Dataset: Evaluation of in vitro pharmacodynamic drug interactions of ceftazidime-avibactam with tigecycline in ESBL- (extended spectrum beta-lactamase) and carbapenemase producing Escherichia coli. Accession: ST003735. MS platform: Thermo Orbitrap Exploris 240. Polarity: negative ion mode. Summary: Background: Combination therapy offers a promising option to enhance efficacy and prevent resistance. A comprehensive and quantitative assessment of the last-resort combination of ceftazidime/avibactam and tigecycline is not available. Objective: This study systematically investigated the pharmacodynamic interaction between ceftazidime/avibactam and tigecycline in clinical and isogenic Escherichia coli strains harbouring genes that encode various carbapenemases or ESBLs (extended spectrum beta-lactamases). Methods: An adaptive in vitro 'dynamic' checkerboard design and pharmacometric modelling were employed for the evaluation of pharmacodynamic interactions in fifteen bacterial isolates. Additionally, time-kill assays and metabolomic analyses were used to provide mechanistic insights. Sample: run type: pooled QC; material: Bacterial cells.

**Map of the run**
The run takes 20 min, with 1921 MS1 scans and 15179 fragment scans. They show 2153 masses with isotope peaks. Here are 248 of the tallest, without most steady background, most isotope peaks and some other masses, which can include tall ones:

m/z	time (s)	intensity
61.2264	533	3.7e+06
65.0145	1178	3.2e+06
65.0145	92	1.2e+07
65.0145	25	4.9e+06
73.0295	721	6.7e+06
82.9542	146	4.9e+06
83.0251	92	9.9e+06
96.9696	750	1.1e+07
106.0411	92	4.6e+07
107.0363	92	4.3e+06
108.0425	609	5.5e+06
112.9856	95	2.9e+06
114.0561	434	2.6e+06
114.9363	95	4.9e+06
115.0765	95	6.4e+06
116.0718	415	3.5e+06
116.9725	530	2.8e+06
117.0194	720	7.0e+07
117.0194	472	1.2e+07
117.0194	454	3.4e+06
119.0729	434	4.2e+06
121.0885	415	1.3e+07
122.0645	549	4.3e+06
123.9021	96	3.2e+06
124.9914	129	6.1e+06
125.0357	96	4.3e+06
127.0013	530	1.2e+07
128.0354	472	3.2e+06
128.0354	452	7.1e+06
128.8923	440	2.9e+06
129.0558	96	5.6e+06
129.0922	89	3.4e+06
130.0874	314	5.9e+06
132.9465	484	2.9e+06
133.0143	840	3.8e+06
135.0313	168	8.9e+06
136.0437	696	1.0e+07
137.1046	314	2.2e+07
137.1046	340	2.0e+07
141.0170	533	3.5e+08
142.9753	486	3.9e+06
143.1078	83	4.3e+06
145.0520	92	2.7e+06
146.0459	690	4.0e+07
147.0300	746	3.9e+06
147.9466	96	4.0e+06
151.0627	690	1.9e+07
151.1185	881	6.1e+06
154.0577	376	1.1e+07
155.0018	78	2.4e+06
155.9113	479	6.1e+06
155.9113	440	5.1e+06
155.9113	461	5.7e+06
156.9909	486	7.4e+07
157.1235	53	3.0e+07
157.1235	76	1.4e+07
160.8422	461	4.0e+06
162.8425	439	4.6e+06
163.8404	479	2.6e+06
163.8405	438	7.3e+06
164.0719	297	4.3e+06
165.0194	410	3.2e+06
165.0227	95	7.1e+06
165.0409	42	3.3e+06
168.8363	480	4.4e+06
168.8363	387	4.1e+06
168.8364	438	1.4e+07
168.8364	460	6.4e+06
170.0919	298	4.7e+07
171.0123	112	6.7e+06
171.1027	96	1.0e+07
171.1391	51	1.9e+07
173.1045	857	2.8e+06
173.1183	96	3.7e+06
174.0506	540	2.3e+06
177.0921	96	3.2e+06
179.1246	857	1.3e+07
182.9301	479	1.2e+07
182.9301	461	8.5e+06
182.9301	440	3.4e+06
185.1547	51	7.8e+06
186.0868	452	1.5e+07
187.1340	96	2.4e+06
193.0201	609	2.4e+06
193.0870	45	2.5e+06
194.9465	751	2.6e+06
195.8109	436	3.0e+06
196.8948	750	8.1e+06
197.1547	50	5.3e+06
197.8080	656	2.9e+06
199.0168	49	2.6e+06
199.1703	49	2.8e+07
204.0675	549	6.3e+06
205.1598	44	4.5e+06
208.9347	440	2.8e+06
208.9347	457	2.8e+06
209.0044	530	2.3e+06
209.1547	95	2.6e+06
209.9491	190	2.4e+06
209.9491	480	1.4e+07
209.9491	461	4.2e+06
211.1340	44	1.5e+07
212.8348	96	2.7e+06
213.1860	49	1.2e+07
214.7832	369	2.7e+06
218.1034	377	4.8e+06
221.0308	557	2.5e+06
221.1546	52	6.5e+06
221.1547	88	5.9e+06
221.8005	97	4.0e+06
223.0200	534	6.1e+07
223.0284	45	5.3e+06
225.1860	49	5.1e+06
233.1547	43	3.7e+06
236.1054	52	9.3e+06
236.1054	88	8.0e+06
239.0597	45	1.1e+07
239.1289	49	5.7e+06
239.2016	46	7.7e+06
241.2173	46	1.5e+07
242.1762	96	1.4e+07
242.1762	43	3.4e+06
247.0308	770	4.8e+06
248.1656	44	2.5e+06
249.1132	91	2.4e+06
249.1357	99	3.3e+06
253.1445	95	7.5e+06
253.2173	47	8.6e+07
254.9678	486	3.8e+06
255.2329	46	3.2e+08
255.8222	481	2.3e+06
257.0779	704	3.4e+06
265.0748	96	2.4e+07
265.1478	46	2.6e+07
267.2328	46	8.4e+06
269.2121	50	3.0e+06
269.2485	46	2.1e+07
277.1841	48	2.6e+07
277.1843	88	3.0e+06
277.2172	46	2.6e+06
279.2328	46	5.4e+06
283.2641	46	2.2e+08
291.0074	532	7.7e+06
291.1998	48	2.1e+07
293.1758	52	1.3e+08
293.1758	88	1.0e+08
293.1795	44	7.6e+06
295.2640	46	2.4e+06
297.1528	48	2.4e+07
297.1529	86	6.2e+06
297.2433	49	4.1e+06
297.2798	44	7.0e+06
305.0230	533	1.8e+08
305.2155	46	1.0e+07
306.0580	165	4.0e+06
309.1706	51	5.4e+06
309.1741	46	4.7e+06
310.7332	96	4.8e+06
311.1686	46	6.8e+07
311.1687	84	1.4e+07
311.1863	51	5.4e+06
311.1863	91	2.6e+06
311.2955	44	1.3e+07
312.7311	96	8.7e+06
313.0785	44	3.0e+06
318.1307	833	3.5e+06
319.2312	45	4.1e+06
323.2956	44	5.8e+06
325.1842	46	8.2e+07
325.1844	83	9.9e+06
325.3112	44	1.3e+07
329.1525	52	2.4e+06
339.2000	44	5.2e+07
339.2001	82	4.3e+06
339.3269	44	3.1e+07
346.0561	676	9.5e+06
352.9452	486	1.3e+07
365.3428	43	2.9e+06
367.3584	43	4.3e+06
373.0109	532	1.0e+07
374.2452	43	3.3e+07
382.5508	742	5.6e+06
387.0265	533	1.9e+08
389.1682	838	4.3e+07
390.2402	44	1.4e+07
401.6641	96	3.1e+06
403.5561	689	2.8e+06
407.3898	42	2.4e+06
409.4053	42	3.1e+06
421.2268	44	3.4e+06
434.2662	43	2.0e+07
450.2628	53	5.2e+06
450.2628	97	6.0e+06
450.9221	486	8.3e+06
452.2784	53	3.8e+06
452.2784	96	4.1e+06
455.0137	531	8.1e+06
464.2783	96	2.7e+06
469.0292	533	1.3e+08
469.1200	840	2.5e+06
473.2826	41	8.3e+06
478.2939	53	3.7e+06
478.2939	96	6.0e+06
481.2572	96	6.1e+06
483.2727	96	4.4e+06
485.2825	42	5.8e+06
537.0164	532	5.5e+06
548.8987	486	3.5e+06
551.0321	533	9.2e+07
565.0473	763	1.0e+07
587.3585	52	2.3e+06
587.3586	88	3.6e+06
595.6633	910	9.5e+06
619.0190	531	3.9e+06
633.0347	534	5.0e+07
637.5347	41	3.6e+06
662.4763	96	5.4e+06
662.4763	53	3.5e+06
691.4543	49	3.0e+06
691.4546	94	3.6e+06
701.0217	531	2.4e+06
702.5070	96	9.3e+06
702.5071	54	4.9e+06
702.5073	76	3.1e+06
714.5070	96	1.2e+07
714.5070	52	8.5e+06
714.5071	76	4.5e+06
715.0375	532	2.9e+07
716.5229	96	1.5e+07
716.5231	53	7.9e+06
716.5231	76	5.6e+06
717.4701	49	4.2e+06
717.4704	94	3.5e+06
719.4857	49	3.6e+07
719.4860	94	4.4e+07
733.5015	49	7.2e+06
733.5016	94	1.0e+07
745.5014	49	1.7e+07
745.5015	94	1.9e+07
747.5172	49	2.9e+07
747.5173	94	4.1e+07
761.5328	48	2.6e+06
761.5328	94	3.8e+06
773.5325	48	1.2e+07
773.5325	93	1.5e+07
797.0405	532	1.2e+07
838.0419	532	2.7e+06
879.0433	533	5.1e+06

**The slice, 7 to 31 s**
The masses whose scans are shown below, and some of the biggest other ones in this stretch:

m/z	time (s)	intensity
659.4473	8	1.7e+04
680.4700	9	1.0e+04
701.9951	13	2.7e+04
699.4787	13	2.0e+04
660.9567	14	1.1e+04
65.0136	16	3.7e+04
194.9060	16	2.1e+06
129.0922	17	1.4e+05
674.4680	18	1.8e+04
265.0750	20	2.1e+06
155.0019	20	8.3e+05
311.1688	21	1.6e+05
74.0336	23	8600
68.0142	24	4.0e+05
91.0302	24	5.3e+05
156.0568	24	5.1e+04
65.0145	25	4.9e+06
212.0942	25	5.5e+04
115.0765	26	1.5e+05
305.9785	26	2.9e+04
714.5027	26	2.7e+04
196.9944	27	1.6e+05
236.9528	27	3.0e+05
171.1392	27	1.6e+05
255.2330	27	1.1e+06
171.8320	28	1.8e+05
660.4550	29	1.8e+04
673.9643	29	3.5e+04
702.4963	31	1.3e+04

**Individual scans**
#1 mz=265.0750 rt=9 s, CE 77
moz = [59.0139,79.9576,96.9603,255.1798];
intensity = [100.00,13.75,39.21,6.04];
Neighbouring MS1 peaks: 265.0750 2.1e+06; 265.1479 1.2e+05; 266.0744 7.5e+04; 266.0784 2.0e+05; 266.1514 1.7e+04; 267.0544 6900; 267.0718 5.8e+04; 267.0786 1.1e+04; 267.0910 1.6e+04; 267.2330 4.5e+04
Best ion formula, uncertain: C10H17O6S-. This scan alone may not settle the call. Estimated probability 0.85.
Assigned peaks:
59.0139: C2H3O2-
96.9603: HO4S-

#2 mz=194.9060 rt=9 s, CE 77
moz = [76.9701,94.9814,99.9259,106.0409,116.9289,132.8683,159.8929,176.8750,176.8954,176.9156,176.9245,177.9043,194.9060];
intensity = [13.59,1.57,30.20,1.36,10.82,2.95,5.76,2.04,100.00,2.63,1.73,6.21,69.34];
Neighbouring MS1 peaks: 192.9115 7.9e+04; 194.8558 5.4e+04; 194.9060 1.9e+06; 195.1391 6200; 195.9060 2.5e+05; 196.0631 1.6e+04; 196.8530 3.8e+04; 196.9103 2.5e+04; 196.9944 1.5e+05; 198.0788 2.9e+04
Likely inorganic or metal-containing ion. Estimated probability 0.80.

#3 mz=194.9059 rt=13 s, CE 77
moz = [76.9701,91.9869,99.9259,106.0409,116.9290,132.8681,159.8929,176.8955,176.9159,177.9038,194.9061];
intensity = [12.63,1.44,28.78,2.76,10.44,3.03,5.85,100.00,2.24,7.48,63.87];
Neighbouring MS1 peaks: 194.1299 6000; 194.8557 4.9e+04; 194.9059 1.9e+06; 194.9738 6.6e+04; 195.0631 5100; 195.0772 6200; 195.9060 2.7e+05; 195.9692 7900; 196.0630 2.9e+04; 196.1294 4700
Likely inorganic or metal-containing ion. Estimated probability 0.80.

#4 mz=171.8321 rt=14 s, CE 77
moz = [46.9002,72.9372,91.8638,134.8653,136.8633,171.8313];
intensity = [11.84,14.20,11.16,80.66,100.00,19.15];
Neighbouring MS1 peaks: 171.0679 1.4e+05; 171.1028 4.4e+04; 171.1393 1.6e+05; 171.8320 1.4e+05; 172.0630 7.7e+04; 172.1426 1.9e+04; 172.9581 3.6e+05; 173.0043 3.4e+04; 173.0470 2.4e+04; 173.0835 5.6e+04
Likely inorganic or metal-containing ion. This scan alone may not settle the call. Estimated probability 0.78. The spectrum may be mixed.

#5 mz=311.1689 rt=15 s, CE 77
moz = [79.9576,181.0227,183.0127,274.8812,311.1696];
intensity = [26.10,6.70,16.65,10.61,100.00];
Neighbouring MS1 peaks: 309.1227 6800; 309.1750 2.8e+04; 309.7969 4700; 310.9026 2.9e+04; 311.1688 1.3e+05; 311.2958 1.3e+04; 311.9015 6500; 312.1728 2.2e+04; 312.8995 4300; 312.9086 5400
C17H27O3S-; most likely C17H28O3S as [M-H]-. No structure assigned. This scan alone may not settle the call. Estimated probability 0.87.
Assigned peaks:
183.0127: C8H7O3S-
311.1696: C17H27O3S- precursor
Candidates for C17H28O3S [M-H]-, with the chance of each:
0.12 4-undecan-3-ylbenzenesulfonic acid, CCCCCCCCC(CC)c1ccc(S(=O)(=O)O)cc1
0.07 C11-LAS, CCCCCCC(CCCC)c1ccc(S(=O)(=O)O)cc1
0.03 4-undecan-2-ylbenzenesulfonic acid, CCCCCCCCCC(C)c1ccc(S(=O)(=O)O)cc1
0.78 something else

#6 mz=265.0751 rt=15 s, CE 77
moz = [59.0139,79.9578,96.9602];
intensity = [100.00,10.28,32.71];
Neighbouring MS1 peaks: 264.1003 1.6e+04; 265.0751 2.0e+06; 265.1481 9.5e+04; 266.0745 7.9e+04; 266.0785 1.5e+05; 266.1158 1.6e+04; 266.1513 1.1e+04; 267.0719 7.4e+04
Ion formula C10H17O6S-; adduct and structure open. This scan alone may not settle the call. Estimated probability 0.92.
Assigned peaks:
59.0139: C2H3O2-
96.9602: HO4S-

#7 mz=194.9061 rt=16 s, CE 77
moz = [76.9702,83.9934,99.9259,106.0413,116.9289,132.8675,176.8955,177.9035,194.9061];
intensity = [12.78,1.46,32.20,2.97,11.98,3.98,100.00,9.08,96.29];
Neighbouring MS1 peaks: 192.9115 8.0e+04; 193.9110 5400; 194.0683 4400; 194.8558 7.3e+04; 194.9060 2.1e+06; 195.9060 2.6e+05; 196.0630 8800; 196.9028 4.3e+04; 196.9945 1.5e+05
Likely inorganic or metal-containing ion. Estimated probability 0.80.

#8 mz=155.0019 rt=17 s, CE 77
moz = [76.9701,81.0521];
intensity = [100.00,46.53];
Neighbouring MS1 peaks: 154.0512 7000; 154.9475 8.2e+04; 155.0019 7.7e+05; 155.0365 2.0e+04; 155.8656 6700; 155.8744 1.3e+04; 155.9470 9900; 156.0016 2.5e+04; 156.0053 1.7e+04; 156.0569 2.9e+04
Best ion formula, uncertain: C3H7O5S-. This scan alone may not settle the call. Estimated probability 0.88.
Assigned peaks:
76.9701: CHO2S- (loss of C2H6O3)

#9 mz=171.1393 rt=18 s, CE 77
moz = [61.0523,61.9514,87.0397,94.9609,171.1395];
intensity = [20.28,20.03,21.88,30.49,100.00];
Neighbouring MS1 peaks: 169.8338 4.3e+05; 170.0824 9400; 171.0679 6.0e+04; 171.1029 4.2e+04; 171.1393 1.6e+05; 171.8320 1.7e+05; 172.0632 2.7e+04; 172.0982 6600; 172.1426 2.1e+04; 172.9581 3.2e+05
Best ion formula, uncertain: C10H19O2-.

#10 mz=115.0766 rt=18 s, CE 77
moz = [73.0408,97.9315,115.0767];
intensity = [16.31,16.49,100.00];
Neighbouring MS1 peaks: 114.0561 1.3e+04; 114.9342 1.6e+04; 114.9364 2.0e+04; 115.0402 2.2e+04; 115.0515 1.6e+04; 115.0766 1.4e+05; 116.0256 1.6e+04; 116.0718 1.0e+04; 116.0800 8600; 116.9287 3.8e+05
C6H11O2-; most likely C6H12O2 as [M-H]-. No structure assigned.

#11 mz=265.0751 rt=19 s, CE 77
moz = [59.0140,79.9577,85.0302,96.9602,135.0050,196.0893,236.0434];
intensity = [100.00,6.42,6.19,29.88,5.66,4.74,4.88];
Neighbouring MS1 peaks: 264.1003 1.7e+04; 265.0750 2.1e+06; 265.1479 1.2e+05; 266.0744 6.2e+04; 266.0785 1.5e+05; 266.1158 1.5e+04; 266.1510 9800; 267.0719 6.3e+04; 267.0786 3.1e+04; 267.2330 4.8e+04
Best ion formula, uncertain: C10H17O6S-. This scan alone may not settle the call. Estimated probability 0.85.
Assigned peaks:
59.0140: C2H3O2-
85.0302: C4H5O2-
96.9602: HO4S-

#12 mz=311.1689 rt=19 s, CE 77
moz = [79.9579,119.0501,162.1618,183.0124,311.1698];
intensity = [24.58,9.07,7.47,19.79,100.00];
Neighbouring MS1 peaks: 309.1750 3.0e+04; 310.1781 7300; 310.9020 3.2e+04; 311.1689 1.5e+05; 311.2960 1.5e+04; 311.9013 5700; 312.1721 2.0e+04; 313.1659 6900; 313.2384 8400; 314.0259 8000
C17H27O3S-; most likely C17H28O3S as [M-H]-. No structure assigned. Estimated probability 0.93.
Assigned peaks:
119.0501: C8H7O-
183.0124: C8H7O3S-
311.1698: C17H27O3S- precursor
Candidates for C17H28O3S [M-H]-, with the chance of each:
0.25 C11-LAS, CCCCCCC(CCCC)c1ccc(S(=O)(=O)O)cc1
0.07 4-undecan-3-ylbenzenesulfonic acid, CCCCCCCCC(CC)c1ccc(S(=O)(=O)O)cc1
0.04 4-undecan-2-ylbenzenesulfonic acid, CCCCCCCCCC(C)c1ccc(S(=O)(=O)O)cc1
0.64 something else

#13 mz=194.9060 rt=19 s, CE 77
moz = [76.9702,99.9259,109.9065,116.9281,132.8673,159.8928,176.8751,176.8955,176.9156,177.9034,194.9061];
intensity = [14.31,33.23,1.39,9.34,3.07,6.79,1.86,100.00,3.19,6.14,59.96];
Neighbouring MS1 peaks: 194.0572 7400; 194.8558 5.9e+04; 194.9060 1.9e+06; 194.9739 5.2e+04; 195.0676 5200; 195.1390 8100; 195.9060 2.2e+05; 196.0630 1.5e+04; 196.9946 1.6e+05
Likely inorganic or metal-containing ion. Estimated probability 0.80.

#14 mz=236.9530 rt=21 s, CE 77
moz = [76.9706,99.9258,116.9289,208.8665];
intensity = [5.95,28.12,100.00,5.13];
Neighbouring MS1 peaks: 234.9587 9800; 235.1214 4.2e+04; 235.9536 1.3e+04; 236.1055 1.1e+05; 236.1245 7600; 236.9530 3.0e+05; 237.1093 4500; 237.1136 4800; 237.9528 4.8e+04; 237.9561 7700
Likely inorganic or metal-containing ion. This scan alone may not settle the call. Estimated probability 0.78.

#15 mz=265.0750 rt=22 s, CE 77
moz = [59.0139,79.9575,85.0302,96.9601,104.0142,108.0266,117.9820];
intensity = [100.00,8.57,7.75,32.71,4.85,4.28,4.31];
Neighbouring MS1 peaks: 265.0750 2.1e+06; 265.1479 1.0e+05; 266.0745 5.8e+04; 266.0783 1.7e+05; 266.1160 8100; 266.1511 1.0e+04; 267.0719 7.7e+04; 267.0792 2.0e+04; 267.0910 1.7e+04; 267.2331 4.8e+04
C10H17O6S-; most likely C10H18O6S as [M-H]-. No structure assigned. This scan alone may not settle the call. Estimated probability 0.74.
Assigned peaks:
59.0139: C2H3O2-
85.0302: C4H5O2-
96.9601: HO4S-

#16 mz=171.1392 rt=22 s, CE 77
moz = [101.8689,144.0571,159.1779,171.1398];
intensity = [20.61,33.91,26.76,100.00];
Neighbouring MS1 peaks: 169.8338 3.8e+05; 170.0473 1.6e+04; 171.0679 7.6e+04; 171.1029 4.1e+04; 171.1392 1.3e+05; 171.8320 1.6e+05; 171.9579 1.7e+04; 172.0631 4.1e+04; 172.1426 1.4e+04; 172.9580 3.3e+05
Best ion formula, uncertain: C10H19O2-.

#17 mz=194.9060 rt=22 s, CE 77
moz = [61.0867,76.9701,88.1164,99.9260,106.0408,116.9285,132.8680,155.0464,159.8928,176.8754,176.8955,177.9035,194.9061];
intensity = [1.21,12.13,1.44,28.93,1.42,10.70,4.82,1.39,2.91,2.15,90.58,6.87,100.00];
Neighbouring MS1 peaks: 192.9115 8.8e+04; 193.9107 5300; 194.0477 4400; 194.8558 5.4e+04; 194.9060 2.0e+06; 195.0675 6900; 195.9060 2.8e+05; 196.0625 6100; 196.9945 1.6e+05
Likely inorganic or metal-containing ion. Estimated probability 0.80.

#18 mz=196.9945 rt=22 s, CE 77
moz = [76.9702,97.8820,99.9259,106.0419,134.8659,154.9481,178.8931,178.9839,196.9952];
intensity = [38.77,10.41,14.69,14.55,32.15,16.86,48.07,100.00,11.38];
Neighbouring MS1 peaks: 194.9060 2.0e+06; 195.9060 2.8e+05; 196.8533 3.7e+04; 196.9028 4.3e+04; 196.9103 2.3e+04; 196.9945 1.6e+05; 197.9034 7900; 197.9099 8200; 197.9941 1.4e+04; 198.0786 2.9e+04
Likely inorganic or metal-containing ion. Estimated probability 0.80.

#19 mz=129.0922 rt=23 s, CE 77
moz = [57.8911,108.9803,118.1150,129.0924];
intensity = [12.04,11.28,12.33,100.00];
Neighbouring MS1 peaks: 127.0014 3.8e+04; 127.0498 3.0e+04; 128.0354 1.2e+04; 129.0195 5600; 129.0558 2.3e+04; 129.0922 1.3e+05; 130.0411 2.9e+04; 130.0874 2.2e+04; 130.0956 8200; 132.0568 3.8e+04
Ion formula C7H13O2-; adduct and structure open.

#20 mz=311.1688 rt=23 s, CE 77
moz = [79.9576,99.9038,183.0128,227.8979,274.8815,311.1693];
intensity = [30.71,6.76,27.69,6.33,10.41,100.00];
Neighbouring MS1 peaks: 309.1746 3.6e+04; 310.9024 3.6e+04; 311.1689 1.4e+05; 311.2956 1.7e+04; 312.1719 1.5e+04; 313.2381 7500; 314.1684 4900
C17H27O3S-; most likely C17H28O3S as [M-H]-. No structure assigned. Estimated probability 0.81.
Assigned peaks:
183.0128: C8H7O3S-
311.1693: C17H27O3S- precursor
Candidates for C17H28O3S [M-H]-, with the chance of each:
0.04 C11-LAS, CCCCCCC(CCCC)c1ccc(S(=O)(=O)O)cc1
0.04 4-undecan-3-ylbenzenesulfonic acid, CCCCCCCCC(CC)c1ccc(S(=O)(=O)O)cc1
0.04 2-undecan-4-ylbenzenesulfonic acid, CCCCCCCC(CCC)c1ccccc1S(=O)(=O)O
0.03 2-undecan-6-ylbenzenesulfonic acid, CCCCCC(CCCCC)c1ccccc1S(=O)(=O)O
0.85 something else

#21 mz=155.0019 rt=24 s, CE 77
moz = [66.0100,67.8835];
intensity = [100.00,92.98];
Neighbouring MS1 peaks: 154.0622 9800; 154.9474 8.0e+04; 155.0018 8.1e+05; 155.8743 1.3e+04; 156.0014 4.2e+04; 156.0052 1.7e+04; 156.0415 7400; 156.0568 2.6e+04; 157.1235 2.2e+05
Best ion formula, uncertain: C3H7O5S-. This scan alone may not settle the call.

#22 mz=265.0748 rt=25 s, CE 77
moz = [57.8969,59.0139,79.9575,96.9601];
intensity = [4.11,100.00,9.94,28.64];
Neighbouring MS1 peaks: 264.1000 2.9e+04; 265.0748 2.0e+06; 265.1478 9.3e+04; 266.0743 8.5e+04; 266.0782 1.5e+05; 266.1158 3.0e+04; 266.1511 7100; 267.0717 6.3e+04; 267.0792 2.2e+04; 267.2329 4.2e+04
C10H17O6S-; most likely C10H18O6S as [M-H]-. No structure assigned. This scan alone may not settle the call. Estimated probability 0.79.
Assigned peaks:
59.0139: C2H3O2-
96.9601: HO4S-

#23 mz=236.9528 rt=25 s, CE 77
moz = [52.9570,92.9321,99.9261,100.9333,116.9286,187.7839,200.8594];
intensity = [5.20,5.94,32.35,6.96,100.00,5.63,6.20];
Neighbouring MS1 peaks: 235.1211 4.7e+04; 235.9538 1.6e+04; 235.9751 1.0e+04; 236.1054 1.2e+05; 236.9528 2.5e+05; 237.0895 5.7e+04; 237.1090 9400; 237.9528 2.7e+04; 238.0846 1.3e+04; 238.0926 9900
Likely inorganic or metal-containing ion. This scan alone may not settle the call. Estimated probability 0.78.

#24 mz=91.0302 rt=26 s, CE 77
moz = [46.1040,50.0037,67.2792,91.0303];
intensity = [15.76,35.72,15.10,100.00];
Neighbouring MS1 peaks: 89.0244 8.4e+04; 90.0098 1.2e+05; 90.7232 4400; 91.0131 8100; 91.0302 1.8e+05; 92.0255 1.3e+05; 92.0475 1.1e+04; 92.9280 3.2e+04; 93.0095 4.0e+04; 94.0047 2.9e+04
C5H3N2-; most likely C5H4N2 as [M-H]-. No structure assigned. This scan alone may not settle the call. Estimated probability 0.70.
Assigned peaks:
50.0037: C3N- (loss of C2H3N)
91.0303: C5H3N2- precursor
Candidates for C5H4N2 [M-H]-, with the chance of each:
0.33 Pyrrole-2-carbonitrile, N#Cc1ccc[nH]1
0.04 1H-pyrrole-3-carbonitrile, N#Cc1cc[nH]c1
0.63 something else

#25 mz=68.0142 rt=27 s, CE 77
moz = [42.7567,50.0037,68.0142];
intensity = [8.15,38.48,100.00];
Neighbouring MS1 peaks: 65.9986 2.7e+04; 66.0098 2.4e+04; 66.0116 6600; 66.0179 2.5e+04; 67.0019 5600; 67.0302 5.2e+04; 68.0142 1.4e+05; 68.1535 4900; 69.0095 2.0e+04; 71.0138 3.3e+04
C3H2NO-; most likely C3H3NO as [M-H]-. No structure assigned. This scan alone may not settle the call. Estimated probability 0.83.
Assigned peaks:
50.0037: C3N- (loss of H2O)
68.0142: C3H2NO- precursor

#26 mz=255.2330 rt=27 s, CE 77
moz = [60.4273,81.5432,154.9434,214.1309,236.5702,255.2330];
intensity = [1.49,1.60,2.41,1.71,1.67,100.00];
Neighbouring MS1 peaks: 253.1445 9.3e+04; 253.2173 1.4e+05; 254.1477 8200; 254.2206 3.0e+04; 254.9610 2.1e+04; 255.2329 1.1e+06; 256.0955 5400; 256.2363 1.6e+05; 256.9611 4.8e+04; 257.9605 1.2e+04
Ion formula C16H31O2-; adduct and structure open. This scan alone may not settle the call.

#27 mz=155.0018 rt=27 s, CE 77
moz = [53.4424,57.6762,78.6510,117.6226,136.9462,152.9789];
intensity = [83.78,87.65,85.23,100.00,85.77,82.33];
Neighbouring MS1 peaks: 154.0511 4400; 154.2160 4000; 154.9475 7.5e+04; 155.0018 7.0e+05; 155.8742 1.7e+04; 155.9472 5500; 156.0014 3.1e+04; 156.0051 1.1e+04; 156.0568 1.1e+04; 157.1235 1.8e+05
Best ion formula, uncertain: C3H7O5S-. This scan alone may not settle the call. Much of the strong signal is not assigned to this ion.

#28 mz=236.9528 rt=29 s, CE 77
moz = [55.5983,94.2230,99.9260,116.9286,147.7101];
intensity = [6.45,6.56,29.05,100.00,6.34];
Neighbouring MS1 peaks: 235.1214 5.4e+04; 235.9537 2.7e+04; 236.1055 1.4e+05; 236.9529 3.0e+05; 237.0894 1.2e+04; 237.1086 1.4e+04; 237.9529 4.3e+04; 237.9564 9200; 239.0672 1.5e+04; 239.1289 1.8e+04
Likely inorganic or metal-containing ion. This scan alone may not settle the call. Estimated probability 0.78.

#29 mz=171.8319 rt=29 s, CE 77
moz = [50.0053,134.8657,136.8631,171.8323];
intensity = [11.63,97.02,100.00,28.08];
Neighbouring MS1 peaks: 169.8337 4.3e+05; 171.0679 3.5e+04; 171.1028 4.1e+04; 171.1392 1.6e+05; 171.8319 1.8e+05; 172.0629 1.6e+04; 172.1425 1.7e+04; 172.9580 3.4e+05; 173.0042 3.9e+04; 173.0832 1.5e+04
Likely inorganic or metal-containing ion. This scan alone may not settle the call. Estimated probability 0.78.

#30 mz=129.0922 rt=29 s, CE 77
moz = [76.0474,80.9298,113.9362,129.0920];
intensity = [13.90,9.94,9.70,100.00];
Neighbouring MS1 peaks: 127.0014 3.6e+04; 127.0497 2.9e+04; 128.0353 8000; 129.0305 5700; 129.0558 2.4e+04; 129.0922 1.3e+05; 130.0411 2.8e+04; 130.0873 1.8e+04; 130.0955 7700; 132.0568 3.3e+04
Ion formula C7H13O2-; adduct and structure open.

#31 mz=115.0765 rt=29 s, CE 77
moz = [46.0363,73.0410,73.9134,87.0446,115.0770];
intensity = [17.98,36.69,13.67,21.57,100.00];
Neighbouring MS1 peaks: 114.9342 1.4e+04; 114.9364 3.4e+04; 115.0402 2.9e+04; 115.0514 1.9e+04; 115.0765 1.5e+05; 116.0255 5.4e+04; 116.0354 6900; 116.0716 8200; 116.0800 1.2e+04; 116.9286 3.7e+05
C6H11O2-; most likely C6H12O2 as [M-H]-. No structure assigned.

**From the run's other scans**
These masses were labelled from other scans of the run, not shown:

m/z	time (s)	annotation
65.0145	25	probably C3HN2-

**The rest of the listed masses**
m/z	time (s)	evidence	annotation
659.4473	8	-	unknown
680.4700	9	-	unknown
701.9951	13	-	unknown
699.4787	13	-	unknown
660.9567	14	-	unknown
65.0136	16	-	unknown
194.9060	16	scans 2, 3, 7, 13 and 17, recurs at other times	probably an inorganic or metal-containing ion (perhaps background, or a peak's tail)
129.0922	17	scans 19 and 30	probably C7H13O2-
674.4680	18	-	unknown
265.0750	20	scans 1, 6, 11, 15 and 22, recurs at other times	probably C10H18O6S [M-H]- (perhaps background, or a peak's tail)
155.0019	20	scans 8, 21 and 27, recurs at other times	tentatively C3H7O5S- (perhaps background, or a peak's tail)
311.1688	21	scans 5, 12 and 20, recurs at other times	probably C17H28O3S [M-H]- (perhaps background, or a peak's tail)
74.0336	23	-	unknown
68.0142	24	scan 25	probably C3H3NO [M-H]-
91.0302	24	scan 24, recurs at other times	probably C5H4N2 [M-H]- (perhaps background, or a peak's tail)
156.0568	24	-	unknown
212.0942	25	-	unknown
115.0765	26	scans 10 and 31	probably C6H12O2 [M-H]-
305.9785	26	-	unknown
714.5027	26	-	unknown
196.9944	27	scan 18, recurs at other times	probably an inorganic or metal-containing ion (perhaps background, or a peak's tail)
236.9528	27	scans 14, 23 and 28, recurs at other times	probably an inorganic or metal-containing ion (perhaps background, or a peak's tail)
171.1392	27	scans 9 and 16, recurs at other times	tentatively C10H19O2- (perhaps background, or a peak's tail)
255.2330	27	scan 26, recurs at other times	probably C16H31O2- (perhaps background, or a peak's tail)
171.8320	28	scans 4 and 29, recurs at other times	probably an inorganic or metal-containing ion (perhaps background, or a peak's tail)
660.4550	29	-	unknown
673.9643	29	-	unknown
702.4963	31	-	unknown